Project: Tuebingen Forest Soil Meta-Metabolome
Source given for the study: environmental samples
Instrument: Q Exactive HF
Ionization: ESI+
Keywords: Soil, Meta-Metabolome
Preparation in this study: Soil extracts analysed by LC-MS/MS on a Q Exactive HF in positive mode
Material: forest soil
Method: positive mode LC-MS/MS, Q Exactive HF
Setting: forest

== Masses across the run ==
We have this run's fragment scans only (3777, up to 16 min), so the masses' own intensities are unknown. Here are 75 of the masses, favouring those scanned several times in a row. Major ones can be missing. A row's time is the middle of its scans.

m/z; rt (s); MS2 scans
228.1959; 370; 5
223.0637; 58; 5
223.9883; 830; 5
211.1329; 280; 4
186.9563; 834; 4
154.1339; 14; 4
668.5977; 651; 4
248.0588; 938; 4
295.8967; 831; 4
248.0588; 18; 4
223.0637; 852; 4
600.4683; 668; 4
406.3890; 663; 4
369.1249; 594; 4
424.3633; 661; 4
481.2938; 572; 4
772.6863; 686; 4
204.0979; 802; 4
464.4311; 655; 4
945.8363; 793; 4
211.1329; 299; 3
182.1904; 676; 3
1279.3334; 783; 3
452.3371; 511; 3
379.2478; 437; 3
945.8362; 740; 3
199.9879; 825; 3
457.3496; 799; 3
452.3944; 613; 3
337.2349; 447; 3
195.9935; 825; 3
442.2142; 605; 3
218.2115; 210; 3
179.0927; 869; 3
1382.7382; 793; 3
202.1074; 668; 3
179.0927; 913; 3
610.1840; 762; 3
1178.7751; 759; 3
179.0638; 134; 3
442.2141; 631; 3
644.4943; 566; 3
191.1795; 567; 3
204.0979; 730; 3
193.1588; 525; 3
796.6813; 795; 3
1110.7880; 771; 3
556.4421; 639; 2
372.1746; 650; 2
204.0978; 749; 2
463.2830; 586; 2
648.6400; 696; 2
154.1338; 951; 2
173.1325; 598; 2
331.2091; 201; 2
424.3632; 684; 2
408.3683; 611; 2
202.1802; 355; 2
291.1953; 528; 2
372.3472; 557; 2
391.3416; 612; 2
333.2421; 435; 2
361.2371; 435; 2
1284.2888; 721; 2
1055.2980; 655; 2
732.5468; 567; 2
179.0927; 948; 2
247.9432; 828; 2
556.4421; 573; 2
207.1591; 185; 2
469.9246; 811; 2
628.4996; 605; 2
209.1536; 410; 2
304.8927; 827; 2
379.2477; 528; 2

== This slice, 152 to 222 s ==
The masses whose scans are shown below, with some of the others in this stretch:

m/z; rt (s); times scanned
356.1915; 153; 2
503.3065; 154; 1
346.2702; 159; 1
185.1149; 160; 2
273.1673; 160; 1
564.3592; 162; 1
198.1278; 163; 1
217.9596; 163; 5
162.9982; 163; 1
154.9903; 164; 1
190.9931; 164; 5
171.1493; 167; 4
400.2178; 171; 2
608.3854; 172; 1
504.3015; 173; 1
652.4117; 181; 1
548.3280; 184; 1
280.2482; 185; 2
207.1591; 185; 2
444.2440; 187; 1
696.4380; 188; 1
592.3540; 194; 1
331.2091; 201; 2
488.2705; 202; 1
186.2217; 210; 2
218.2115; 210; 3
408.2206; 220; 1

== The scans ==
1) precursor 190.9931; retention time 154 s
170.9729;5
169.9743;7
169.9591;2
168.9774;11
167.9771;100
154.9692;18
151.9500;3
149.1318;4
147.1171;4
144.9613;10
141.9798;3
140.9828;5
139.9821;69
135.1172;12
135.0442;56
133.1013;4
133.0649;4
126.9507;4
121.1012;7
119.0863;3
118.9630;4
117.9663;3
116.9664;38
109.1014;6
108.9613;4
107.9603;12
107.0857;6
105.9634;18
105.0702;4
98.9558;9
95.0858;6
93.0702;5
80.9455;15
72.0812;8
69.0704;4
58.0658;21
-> Likely inorganic or metal-containing ion.

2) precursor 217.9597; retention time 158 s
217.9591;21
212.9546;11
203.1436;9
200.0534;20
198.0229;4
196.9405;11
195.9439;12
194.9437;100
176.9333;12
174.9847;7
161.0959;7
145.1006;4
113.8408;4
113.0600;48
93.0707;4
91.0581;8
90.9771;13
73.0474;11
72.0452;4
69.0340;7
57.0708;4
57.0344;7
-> Likely inorganic or metal-containing ion. A better scan would help confirm this.

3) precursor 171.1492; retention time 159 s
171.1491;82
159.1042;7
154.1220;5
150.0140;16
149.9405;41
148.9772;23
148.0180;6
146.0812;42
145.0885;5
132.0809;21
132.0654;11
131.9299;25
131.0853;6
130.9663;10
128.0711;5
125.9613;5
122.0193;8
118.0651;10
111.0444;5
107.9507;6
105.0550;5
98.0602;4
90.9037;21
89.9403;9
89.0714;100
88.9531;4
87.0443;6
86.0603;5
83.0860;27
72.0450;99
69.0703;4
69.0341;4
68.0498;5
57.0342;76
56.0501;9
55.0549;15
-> Likely formula C9H18N2O ([M+H]+, ion C9H19N2O+).
Assigned peaks: m/z 171.1491 C9H19N2O+ precursor | m/z 98.0602 C5H8NO+ (C4H11N lost) | m/z 89.0714 C3H9N2O+ (C6H10 lost) | m/z 86.0603 C4H8NO+ (C5H11N lost) | m/z 83.0860 C6H11+ (C3H8N2O lost) | m/z 72.0450 C3H6NO+ (C6H13N lost) | m/z 69.0703 C5H9+ | m/z 69.0341 C4H5O+ | m/z 68.0498 C4H6N+ | m/z 57.0342 C3H5O+ | m/z 56.0501 C3H6N+ | m/z 55.0549 C4H7+

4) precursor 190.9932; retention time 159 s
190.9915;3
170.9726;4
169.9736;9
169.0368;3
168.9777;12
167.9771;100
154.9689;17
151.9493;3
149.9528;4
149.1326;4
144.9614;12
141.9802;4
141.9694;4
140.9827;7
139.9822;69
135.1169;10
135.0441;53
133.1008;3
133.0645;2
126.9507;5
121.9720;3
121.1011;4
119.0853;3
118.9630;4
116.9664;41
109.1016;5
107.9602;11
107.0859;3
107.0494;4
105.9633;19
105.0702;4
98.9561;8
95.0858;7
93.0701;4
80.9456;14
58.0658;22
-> Likely inorganic or metal-containing ion.

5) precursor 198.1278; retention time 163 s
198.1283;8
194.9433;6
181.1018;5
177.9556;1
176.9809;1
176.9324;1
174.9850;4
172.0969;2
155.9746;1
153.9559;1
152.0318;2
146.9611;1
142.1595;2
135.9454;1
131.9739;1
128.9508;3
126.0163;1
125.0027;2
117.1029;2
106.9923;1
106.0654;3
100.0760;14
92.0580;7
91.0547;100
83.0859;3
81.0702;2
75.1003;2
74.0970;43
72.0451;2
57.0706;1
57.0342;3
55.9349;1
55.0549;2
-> The ion is C14H16N+.
Assigned peaks: m/z 198.1283 C14H16N+ precursor | m/z 181.1018 C14H13+ (NH3 lost) | m/z 91.0547 C7H7+

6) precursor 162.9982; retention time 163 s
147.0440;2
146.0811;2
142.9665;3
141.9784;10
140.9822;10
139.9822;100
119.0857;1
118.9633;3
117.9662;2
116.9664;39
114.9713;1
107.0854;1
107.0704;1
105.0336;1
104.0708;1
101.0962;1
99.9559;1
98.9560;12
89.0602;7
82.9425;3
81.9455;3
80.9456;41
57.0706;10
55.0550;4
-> Likely inorganic or metal-containing ion.

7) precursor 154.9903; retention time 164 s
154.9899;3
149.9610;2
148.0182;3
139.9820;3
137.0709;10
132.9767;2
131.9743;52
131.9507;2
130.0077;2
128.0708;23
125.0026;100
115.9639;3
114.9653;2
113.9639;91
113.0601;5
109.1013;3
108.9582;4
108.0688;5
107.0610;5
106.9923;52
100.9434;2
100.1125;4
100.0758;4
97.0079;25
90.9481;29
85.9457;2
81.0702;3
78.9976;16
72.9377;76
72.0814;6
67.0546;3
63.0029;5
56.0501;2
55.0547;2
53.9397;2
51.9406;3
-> Reads as iron adduct ion (FeC4H7N2O+).

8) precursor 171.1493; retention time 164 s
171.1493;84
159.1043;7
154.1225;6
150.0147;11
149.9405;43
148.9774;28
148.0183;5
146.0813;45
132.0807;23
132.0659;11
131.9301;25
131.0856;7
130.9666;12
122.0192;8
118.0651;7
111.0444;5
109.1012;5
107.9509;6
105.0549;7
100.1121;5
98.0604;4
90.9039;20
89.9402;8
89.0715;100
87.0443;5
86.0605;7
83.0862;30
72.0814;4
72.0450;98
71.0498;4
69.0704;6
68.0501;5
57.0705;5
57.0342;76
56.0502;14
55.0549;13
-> Likely formula C9H18N2O ([M+H]+, ion C9H19N2O+).
Assigned peaks: m/z 171.1493 C9H19N2O+ precursor | m/z 154.1225 C9H16NO+ (NH3 lost) | m/z 109.1012 C8H13+ (CH6N2O lost) | m/z 100.1121 C6H14N+ (C3H5NO lost) | m/z 89.0715 C3H9N2O+ (C6H10 lost) | m/z 86.0605 C4H8NO+ (C5H11N lost) | m/z 83.0862 C6H11+ (C3H8N2O lost) | m/z 72.0450 C3H6NO+ (C6H13N lost) | m/z 69.0704 C5H9+ | m/z 68.0501 C4H6N+ | m/z 57.0705 C4H9+ | m/z 57.0342 C3H5O+ | m/z 56.0502 C3H6N+ | m/z 55.0549 C4H7+

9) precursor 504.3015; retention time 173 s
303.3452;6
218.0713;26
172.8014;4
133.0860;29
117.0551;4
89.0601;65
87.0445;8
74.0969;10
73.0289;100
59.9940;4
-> Likely formula C21H42O12 ([M+NH4]+, ion C21H46NO12+). Likely class: Carboxylic acids and derivatives.
Assigned peaks: m/z 133.0860 C6H13O3+ | m/z 117.0551 C5H9O3+ | m/z 89.0601 C4H9O2+ | m/z 87.0445 C4H7O2+ | m/z 73.0289 C3H5O2+

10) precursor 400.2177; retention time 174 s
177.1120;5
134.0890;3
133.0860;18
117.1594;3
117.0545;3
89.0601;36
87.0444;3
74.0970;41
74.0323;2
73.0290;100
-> Best ion formula, uncertain: C16H34NO10+.
Assigned peaks: m/z 177.1120 C8H17O4+ | m/z 133.0860 C6H13O3+ | m/z 89.0601 C4H9O2+ | m/z 73.0290 C3H5O2+

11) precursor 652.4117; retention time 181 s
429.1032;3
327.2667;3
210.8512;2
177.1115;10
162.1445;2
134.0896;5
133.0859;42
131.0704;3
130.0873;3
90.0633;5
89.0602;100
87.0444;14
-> Level 3: C28H58O15 | [M+NH4]+ | HO-PEG14-OH or isomer | OCCOCCOCCOCCOCCOCCOCCOCCOCCOCCOCCOCCOCCOCCO.
Assigned peaks: m/z 133.0859 C6H13O3+ | m/z 131.0704 C6H11O3+ | m/z 89.0602 C4H9O2+ | m/z 87.0444 C4H7O2+

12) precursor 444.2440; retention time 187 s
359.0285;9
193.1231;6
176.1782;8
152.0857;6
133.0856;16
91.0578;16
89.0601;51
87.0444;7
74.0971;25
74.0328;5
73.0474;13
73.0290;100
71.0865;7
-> Best ion formula, uncertain: C18H38NO11+. Likely class: Carboxylic acids and derivatives.
Assigned peaks: m/z 193.1231 C12H17O2+ | m/z 133.0856 C6H13O3+ | m/z 89.0601 C4H9O2+ | m/z 87.0444 C4H7O2+ | m/z 73.0290 C3H5O2+ | m/z 71.0865 C5H11+

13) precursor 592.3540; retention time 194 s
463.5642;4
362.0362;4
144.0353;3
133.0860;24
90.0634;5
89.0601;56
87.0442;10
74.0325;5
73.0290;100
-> Likely formula C25H50O14 ([M+NH4]+, ion C25H54NO14+). Likely class: Carboxylic acids and derivatives.
Structure candidates for C25H50O14 [M+NH4]+, most likely first: 0.19 O=COCCOCCOCCOCCOCCOCCOCCOCCOCCOCCOCCOCCO (in silico) | 0.05 COC(=O)COCCOCCOCCOCCOCCOCCOCCOCCOCCOCCOCCO | 0.04 O=C(O)CCOCCOCCOCCOCCOCCOCCOCCOCCOCCOCCOCCO | 0.72 none of these
Assigned peaks: m/z 133.0860 C6H13O3+ | m/z 89.0601 C4H9O2+ | m/z 87.0442 C4H7O2+ | m/z 73.0290 C3H5O2+

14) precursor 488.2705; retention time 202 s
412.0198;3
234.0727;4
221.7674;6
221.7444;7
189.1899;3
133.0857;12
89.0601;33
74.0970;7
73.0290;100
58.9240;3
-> Best ion formula, uncertain: C20H42NO12+.
Structure candidates for C20H38O12 [M+NH4]+, most likely first: 0.12 O=COCCOCCOCCOCCOCCOCCOCCOCCOCCOC=O (in silico) | 0.07 O=C(O)CCOCCOCCOCCOCCOCCOCCOCCOCCC(=O)O | 0.81 none of these
Assigned peaks: m/z 133.0857 C6H13O3+ | m/z 89.0601 C4H9O2+ | m/z 73.0290 C3H5O2+

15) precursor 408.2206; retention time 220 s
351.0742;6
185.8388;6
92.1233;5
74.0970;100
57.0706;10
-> Fragments with one fitting formula: 74.0970 C4H12N+. Tentative formulas, best first: C22H34NO4S+, score 0.32.

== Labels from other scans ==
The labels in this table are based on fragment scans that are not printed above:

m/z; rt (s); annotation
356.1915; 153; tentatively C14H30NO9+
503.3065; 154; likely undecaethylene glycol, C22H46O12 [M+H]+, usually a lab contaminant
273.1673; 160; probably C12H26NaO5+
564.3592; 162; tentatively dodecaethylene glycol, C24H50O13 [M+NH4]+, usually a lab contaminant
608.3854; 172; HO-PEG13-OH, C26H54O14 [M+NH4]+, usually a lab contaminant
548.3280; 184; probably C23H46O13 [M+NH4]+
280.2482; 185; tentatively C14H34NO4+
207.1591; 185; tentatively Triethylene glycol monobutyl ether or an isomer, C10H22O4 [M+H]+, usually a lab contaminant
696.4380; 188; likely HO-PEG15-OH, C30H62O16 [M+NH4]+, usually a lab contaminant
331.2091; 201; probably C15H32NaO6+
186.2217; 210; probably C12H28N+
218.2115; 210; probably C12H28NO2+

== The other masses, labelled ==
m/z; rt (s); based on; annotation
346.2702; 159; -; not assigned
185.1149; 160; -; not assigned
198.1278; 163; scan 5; C14H16N+
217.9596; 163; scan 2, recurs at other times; probably an inorganic or metal-containing ion (perhaps background, or a peak's tail)
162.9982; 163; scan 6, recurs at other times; probably an inorganic or metal-containing ion (perhaps background, or a peak's tail)
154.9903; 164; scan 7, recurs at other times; probably an iron adduct ion (perhaps background, or a peak's tail)
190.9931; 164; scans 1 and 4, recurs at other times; probably an inorganic or metal-containing ion (perhaps background, or a peak's tail)
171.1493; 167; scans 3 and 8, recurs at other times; probably C9H18N2O [M+H]+ (perhaps background, or a peak's tail)
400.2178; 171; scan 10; tentatively C16H34NO10+
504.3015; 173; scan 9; probably C21H42O12 [M+NH4]+
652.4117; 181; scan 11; tentatively HO-PEG14-OH or an isomer, C28H58O15 [M+NH4]+, usually a lab contaminant
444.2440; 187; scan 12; tentatively C18H38NO11+
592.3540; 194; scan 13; probably C25H50O14 [M+NH4]+
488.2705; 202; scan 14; tentatively C20H42NO12+
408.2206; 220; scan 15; not assigned